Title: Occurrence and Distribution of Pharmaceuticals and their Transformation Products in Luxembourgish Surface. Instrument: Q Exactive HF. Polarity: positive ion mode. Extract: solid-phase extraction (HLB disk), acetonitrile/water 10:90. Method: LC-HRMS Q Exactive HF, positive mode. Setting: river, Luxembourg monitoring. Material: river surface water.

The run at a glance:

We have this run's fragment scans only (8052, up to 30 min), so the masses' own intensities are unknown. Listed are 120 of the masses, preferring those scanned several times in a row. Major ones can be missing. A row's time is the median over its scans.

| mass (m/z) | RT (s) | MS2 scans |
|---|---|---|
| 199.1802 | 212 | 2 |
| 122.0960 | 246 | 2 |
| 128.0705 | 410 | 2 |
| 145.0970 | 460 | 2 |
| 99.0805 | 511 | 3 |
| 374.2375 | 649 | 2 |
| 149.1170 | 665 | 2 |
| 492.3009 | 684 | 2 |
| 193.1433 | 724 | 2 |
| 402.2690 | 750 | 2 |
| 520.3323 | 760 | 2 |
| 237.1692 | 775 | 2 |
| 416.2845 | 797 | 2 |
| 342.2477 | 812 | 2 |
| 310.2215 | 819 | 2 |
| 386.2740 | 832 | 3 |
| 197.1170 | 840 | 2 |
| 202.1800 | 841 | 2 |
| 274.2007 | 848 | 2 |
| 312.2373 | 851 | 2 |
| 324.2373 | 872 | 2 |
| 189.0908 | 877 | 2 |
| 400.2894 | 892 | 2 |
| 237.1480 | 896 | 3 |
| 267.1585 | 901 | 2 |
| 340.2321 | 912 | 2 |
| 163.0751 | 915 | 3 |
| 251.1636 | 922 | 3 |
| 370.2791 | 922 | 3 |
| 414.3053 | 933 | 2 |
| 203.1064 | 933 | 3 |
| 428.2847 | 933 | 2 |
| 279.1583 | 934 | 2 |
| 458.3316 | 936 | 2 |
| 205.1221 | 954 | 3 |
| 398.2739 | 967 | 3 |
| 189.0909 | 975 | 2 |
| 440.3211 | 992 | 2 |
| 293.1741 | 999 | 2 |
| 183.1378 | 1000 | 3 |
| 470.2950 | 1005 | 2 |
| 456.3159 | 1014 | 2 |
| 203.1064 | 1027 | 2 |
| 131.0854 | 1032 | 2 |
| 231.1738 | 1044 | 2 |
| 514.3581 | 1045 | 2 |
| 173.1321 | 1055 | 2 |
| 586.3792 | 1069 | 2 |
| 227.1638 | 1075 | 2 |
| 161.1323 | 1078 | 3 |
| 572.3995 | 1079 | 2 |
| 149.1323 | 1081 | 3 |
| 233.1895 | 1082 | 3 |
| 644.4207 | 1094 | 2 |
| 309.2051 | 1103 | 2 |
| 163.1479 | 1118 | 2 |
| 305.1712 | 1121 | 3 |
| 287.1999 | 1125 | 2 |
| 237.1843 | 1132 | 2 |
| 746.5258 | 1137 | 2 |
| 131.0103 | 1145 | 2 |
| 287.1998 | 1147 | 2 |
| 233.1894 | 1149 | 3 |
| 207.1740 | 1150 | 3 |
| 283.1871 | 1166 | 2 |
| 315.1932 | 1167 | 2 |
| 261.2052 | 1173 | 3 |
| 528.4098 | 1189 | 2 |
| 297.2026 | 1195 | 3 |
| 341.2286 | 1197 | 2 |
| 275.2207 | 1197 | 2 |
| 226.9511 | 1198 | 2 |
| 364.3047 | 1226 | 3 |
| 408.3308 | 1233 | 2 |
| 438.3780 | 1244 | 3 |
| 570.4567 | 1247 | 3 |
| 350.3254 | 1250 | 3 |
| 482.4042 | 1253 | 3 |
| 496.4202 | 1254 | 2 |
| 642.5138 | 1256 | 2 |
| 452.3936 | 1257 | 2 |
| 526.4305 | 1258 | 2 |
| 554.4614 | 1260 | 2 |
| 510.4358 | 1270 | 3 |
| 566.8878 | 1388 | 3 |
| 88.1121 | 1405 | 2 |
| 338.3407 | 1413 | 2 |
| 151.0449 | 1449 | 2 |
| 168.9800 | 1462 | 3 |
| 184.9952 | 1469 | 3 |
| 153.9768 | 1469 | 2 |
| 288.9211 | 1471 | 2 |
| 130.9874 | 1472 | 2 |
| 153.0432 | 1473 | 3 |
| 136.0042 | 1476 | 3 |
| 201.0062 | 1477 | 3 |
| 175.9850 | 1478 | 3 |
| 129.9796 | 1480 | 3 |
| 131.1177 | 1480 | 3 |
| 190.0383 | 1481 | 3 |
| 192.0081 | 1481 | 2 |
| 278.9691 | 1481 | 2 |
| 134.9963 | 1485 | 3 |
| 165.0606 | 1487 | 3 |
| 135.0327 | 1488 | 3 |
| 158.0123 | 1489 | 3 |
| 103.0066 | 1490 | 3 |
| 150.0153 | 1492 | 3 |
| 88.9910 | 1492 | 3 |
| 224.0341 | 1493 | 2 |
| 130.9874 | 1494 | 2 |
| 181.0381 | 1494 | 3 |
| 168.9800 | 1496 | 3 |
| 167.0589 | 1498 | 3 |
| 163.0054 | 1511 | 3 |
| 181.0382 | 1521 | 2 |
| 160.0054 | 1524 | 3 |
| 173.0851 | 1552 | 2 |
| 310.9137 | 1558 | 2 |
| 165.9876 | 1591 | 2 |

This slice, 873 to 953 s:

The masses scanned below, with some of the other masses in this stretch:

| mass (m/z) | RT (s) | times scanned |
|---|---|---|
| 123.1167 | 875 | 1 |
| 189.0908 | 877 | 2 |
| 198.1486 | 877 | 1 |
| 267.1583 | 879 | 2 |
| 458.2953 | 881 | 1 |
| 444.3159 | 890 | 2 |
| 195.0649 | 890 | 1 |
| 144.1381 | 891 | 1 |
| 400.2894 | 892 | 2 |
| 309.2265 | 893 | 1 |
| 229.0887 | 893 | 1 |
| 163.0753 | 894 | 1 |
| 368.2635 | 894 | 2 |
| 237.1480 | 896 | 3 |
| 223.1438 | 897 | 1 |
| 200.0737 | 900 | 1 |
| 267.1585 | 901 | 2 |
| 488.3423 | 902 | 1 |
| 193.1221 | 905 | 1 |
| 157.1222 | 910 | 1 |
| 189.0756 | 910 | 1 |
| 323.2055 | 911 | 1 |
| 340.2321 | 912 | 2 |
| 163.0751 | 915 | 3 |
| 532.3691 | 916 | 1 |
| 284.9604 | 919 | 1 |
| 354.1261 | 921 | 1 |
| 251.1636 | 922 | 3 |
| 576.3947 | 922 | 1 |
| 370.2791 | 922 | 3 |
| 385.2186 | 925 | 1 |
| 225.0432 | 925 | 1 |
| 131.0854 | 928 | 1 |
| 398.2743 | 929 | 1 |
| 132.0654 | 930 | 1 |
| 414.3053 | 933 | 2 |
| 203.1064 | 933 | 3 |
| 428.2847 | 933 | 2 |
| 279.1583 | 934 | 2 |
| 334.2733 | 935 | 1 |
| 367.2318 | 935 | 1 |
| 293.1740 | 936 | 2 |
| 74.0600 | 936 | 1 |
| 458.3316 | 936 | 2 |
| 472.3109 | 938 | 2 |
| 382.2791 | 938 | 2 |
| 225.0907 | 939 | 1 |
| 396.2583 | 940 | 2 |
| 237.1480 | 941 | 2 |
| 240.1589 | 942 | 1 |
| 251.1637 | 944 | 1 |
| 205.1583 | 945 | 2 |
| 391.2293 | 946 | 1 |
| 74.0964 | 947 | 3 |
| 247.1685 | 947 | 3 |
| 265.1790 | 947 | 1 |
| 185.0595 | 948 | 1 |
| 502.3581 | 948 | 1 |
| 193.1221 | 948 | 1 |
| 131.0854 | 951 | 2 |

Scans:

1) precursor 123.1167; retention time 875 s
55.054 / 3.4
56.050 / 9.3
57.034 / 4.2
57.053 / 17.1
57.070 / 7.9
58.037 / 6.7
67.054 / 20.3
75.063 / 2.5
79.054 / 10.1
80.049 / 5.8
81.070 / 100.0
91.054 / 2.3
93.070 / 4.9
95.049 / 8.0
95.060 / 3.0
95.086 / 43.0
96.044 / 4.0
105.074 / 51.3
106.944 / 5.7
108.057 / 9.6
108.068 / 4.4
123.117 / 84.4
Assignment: Mass differences fit C2H4 to 95.086, C3H6 to 81.070, C4H8 to 67.054. Ion formula C9H15+; adduct and structure open. A better scan would help confirm this. (p = 0.97)

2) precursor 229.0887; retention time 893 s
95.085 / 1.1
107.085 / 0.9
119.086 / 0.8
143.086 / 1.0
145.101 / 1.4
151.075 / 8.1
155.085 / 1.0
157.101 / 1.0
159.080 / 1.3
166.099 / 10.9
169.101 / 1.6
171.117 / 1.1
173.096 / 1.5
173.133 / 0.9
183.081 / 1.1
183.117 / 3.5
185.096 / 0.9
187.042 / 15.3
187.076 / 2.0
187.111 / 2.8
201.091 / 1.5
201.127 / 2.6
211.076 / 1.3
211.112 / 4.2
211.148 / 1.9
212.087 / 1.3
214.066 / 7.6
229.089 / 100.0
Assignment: Mass differences fit C3H6 to 187.042. Fragments: 187.042 C8H11O3S+, 151.075 C9H11O2+. Ion formula probably C11H17O3S+. (p = 0.63)

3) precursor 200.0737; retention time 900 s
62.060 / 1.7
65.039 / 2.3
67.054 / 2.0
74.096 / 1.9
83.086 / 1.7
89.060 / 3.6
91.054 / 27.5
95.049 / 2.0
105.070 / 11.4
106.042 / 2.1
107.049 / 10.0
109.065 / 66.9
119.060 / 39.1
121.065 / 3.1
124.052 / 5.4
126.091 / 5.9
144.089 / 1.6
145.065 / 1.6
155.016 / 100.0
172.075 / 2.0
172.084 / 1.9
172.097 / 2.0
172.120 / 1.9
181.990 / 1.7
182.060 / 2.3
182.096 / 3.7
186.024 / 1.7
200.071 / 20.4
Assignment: Fragment formulas: 155.016 C7H7O2S+, 109.065 C7H9O+, 91.054 C7H7+. Ion formula C9H14NO2S+; adduct and structure open. (p = 1.00) Class: Benzene and substituted derivatives.

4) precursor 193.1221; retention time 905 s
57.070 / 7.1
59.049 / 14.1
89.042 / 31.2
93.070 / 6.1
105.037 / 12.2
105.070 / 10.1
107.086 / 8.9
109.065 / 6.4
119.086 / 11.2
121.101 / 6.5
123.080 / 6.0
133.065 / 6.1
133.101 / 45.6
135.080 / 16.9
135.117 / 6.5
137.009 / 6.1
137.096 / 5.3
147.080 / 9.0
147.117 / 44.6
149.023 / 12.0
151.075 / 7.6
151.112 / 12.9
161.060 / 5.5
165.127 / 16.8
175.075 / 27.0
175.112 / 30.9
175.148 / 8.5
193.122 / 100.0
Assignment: Mass differences fit H2O to 175.112, CO to 165.127, CH2O2 to 147.117, C2H4O2 to 133.101. Peaks explained: 175.112 C12H15O+, 147.117 C11H15+, 133.101 C10H13+. Ion formula C12H17O2+; adduct and structure open. (p = 1.00)

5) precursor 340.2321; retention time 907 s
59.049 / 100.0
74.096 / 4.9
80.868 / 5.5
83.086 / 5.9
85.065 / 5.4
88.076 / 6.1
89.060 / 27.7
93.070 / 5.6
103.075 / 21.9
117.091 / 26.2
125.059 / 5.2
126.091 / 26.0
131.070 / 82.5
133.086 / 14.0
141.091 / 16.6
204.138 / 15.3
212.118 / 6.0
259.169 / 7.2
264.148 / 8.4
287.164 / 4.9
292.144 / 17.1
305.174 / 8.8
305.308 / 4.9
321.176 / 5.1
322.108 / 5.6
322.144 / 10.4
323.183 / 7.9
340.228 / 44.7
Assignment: Peaks explained: 131.070 C6H11O3+, 117.091 C6H13O2+, 89.060 C4H9O2+, 59.049 C3H7O+. Ion formula C15H34NO7+; adduct and structure open. (p = 0.98)

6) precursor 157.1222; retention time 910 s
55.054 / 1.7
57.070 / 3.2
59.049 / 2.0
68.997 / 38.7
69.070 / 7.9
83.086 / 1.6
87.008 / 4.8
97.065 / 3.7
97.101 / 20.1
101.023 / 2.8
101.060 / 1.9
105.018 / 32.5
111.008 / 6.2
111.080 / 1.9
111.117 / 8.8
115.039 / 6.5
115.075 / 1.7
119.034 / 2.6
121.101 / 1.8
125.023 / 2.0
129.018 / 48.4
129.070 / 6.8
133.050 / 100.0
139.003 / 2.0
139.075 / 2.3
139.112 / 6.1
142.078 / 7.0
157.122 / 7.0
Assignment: Mass differences fit C2H4O2 to 97.101. Peaks explained: 139.112 C9H15O+, 111.117 C8H15+, 97.101 C7H13+, 69.070 C5H9+. Ion formula probably C9H17O2+. Some main peaks are unassigned, so the spectrum may be mixed.

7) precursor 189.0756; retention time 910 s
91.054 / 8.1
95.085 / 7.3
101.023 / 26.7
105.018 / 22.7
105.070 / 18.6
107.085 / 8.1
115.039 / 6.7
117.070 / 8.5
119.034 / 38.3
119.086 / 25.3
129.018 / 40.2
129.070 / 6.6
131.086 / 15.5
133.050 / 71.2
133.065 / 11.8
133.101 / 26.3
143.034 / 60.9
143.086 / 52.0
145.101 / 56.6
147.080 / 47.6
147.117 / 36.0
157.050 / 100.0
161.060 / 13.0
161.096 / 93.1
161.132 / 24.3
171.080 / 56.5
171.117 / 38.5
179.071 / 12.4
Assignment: Mass differences fit CH4O to 157.050, C2H6O to 143.034. Ion formula probably C8H13O5+. The call may need more than this one scan.

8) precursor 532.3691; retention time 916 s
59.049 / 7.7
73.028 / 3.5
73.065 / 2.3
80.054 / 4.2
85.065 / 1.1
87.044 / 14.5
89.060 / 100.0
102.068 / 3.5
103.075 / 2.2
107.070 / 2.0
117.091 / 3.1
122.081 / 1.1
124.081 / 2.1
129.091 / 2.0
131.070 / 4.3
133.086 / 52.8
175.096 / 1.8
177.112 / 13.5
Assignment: Peaks explained: 177.112 C8H17O4+, 133.086 C6H13O3+, 89.060 C4H9O2+, 87.044 C4H7O2+. Likely formula C24H50O11 ([M+NH4]+, ion C24H54NO11+). (p = 0.95). Class: Organooxygen compounds.
Chance of each structure for C24H50O11 [M+NH4]+:
- CC(CO)OCC(C)OCC(C)OCC(C)OCCOCCOCCOCCOCCOCCO (in silico): 0.08
- CCCCOCCOCCOCCOCCOCCOCCOCCOCCOCCOCCO: 0.08
- CCC(C)OCCOCCOCCOCCOCCOCCOCCOCCOCCOCCO: 0.04
- something else: 0.80

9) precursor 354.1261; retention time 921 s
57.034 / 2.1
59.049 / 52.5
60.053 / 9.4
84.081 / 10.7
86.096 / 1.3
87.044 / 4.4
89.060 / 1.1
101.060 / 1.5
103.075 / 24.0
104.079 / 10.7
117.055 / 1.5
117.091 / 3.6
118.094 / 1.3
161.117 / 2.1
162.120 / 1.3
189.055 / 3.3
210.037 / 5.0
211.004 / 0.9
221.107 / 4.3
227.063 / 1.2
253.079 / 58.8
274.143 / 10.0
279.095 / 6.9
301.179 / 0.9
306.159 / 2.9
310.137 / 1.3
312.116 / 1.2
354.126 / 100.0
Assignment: Fragment formulas: 253.079 C15H13N2S+, 103.075 C5H11O2+, 59.049 C3H7O+. Likely formula C19H19N3O2S ([M+H]+, ion C19H20N3O2S+). (p = 0.96).
Chance of each structure for C19H19N3O2S [M+H]+:
- O=C(O)CN1CCN(C2=Nc3ccccc3Sc3ccccc32)CC1 (in silico): 0.22
- something else: 0.78

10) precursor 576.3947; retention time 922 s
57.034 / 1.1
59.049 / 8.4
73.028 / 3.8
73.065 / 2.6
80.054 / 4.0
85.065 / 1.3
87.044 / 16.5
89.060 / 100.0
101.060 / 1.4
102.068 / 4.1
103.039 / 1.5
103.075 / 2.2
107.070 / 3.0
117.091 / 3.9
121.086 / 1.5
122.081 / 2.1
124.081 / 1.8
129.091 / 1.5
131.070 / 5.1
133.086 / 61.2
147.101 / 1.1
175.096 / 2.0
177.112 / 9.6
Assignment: Fragment formulas: 133.086 C6H13O3+, 89.060 C4H9O2+, 87.044 C4H7O2+. Likely formula C26H54O12 ([M+NH4]+, ion C26H58NO12+). (p = 0.96). Class: Organooxygen compounds.
Chance of each structure for C26H54O12 [M+NH4]+:
- COCCOCCOCCOCCOCCOCCOCCOCCOCCOCCOCCOC(C)C: 0.21
- CCCOCCOCCOCCOCCOCCOCCOCCOCCOCCOCCOCCOC: 0.09
- CCCOCCOCCOCCOCC(COCCOCCOCCOC)OCCOCCOCCOC: 0.04
- something else: 0.66

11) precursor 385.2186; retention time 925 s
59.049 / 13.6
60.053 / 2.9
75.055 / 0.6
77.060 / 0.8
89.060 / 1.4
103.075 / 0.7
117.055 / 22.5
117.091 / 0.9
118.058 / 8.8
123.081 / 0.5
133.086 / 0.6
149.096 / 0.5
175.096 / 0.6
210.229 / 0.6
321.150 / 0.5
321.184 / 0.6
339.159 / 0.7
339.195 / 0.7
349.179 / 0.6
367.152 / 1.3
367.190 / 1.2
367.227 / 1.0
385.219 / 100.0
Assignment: Ion formula probably C18H34NaO7+. This ion alone may not settle the call. (p = 0.80)

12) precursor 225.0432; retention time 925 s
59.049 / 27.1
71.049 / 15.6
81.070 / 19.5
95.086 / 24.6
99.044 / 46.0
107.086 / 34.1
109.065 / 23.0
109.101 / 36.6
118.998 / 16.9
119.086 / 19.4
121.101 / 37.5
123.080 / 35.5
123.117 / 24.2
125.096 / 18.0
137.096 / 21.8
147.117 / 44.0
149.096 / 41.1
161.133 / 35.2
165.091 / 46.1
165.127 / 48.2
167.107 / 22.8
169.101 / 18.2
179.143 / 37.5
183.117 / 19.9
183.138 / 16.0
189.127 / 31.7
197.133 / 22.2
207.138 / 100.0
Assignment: Small ions: 109.065 C7H9O+, 99.044 C5H7O2+, 81.070 C6H9+, 71.049 C4H7O+, 59.049 C3H7O+. No confident formula. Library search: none.

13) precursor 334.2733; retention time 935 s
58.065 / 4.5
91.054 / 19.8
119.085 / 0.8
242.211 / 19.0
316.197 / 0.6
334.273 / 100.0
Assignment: Assigned product ions: 242.211 C14H28NO2+, 119.085 C9H11+, 91.054 C7H7+, 58.065 C3H8N+. Likely formula C21H36NO2 ([M]+, ion C21H36NO2+). (p = 0.98). Class: Benzene and substituted derivatives.
Chance of each structure for C21H36NO2 [M]+:
- C[N+](C)(CCCCCCCCCCCC(=O)O)Cc1ccccc1 (in silico): 0.20
- something else: 0.80

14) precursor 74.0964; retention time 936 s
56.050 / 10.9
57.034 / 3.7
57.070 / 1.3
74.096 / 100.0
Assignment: Mass differences fit NH3 to 57.070. Ion formula probably C4H12N+.

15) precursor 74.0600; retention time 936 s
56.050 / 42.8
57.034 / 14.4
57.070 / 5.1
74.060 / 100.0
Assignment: Mass differences fit NH3 to 57.034, H2O to 56.050. Fragments: 57.034 C3H5O+, 56.050 C3H6N+. Likely formula C3H7NO ([M+H]+, ion C3H8NO+). (p = 0.92).
Chance of each structure for C3H7NO [M+H]+:
- Aminoacetone, CC(=O)CN: 0.32
- something else: 0.68

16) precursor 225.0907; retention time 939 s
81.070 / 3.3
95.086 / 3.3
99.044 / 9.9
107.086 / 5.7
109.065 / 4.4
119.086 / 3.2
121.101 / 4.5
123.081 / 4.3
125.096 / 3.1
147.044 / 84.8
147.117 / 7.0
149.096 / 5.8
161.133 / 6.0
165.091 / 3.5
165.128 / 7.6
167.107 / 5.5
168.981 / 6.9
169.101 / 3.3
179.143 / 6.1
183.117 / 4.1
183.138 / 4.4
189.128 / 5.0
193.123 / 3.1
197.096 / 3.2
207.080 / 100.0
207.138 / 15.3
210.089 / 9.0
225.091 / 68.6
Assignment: Assigned ions: 207.080 C15H11O+, 147.044 C9H7O2+. Likely formula C15H12O2 ([M+H]+, ion C15H13O2+). (p = 0.97)

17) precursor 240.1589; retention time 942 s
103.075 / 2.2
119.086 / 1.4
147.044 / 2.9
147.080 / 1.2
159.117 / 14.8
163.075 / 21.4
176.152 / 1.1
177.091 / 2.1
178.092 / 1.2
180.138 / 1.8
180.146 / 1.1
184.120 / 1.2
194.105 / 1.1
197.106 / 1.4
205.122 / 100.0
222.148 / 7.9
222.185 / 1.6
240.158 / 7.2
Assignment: Ion formula C13H22NO3+; adduct and structure open. (p = 1.00) Class: Phenylpropanoic acids.

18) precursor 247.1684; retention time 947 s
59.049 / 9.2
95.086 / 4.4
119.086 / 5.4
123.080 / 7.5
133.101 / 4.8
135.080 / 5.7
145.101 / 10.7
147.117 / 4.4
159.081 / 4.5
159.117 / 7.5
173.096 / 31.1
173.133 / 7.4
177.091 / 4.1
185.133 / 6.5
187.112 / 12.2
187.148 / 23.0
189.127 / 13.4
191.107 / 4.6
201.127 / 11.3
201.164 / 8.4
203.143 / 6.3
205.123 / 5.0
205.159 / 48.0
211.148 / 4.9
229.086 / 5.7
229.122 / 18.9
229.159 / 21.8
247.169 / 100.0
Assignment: Fragments: 229.159 C16H21O+, 205.159 C14H21O+, 187.148 C14H19+, 173.096 C12H13O+. Ion formula C16H23O2+; adduct and structure open. (p = 0.99)

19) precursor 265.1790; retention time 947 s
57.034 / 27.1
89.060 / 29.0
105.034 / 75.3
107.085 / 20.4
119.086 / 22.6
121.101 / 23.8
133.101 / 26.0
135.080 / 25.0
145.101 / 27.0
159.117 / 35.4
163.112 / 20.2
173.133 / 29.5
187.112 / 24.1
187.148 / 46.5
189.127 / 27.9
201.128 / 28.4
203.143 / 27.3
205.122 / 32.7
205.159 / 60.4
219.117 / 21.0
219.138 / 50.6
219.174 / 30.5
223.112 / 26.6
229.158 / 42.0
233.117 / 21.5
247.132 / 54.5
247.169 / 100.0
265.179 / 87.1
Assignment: Fragments: 247.169 C16H23O2+, 105.034 C7H5O+. Ion formula C16H25O3+; adduct and structure open. (p = 0.99)

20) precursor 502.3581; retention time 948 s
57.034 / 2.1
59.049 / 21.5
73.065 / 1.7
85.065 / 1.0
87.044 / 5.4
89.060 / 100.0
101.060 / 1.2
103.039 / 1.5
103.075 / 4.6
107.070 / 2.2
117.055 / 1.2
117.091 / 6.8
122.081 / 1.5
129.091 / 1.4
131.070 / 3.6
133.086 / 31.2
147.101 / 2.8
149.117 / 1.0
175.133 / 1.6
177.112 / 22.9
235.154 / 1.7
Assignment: Fragments: 177.112 C8H17O4+, 133.086 C6H13O3+, 117.091 C6H13O2+, 89.060 C4H9O2+, 87.044 C4H7O2+, 59.049 C3H7O+. Likely formula C23H48O10 ([M+NH4]+, ion C23H52NO10+). (p = 0.90). Class: Organooxygen compounds.
Chance of each structure for C23H48O10 [M+NH4]+:
- CC(CO)OCC(C)OCC(C)OCC(C)OCC(C)OCCOCCOCCOCCO (in silico): 0.09
- CC(O)COC(C)COC(C)COC(C)COC(C)COCCOCCOCCOCCO (in silico): 0.08
- something else: 0.83

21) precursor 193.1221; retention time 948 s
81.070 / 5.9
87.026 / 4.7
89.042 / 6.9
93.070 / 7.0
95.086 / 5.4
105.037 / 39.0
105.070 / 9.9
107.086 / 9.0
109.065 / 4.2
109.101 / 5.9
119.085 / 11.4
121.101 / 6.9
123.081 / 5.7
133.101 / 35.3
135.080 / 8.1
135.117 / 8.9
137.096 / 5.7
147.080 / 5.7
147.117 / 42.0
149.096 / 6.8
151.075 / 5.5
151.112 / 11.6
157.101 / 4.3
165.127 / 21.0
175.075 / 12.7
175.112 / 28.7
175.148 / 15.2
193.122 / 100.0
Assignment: Assigned ions: 147.117 C11H15+, 133.101 C10H13+. Ion formula C12H17O2+; adduct and structure open. (p = 0.99)

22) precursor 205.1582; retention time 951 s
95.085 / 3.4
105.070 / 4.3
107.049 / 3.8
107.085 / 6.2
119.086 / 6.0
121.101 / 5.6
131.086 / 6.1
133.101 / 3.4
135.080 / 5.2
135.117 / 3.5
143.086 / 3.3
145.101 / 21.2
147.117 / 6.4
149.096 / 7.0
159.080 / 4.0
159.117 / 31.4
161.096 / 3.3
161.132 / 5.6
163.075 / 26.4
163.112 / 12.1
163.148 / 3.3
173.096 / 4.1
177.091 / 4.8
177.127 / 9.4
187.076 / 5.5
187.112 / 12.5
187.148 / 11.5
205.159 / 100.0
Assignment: Assigned ions: 163.112 C11H15O+, 159.117 C12H15+, 145.101 C11H13+. Ion formula C14H21O+; adduct and structure open. (p = 1.00)

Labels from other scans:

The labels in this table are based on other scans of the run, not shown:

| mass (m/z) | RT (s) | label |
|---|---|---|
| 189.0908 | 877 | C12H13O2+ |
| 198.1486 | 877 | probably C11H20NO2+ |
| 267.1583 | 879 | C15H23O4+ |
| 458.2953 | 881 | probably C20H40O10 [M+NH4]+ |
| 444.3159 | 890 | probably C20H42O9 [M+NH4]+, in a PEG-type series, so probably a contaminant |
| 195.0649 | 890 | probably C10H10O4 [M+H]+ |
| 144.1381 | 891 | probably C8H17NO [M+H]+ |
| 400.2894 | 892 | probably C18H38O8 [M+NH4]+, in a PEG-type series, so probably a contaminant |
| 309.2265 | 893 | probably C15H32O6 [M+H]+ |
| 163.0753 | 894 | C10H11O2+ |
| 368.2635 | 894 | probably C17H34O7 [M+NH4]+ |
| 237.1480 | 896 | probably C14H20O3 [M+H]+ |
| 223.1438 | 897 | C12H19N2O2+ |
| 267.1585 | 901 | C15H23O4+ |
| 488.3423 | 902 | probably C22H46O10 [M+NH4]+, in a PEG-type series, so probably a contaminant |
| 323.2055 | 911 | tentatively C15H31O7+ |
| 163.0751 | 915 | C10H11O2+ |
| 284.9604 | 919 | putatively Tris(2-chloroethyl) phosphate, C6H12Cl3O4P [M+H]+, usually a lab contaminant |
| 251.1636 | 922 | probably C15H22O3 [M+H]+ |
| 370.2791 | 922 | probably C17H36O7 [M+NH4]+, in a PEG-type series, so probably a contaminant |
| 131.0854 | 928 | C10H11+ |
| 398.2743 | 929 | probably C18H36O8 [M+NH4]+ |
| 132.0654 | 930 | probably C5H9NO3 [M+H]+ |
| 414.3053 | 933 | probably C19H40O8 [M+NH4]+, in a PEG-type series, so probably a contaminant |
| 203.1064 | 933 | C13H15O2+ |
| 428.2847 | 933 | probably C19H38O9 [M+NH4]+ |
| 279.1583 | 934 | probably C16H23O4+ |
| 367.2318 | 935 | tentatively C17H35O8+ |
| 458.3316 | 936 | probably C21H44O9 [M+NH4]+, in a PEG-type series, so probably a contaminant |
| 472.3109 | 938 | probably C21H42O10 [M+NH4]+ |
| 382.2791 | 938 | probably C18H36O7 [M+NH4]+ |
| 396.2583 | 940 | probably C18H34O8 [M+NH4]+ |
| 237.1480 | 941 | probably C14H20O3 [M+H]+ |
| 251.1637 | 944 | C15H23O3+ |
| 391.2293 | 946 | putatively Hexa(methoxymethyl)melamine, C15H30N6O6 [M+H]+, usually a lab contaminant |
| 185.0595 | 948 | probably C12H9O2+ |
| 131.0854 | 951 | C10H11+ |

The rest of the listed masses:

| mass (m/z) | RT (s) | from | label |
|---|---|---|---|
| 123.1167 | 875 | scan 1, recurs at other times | probably C9H15+ (perhaps background, or a peak's tail) |
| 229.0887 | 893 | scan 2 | tentatively C11H17O3S+ |
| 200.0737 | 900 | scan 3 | C9H14NO2S+ |
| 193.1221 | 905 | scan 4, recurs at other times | C12H17O2+ (perhaps background, or a peak's tail) |
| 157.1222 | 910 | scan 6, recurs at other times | tentatively C9H17O2+ (the spectrum may be mixed) (perhaps background, or a peak's tail) |
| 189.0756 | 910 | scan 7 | tentatively C8H13O5+ |
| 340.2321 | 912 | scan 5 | C15H34NO7+ |
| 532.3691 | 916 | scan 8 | probably C24H50O11 [M+NH4]+, in a PEG-type series, so probably a contaminant |
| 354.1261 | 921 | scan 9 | probably C19H19N3O2S [M+H]+ |
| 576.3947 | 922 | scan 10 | probably C26H54O12 [M+NH4]+, in a PEG-type series, so probably a contaminant |
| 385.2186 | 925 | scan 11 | tentatively C18H34NaO7+ |
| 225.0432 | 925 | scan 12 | unknown |
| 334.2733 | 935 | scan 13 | probably C21H36NO2 [M]+ |
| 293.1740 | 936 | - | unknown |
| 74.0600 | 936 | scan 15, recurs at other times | probably C3H7NO [M+H]+ (perhaps background, or a peak's tail) |
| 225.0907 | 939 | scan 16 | probably C15H12O2 [M+H]+ |
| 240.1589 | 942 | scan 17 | C13H22NO3+ |
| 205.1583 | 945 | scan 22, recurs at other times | C14H21O+ (perhaps background, or a peak's tail) |
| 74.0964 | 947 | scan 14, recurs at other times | tentatively C4H12N+ (perhaps background, or a peak's tail) |
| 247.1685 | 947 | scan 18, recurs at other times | C16H23O2+ (perhaps background, or a peak's tail) |
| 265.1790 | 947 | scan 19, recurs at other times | C16H25O3+ (perhaps background, or a peak's tail) |
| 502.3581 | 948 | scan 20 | probably C23H48O10 [M+NH4]+, in a PEG-type series, so probably a contaminant |
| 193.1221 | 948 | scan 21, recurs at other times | C12H17O2+ (perhaps background, or a peak's tail) |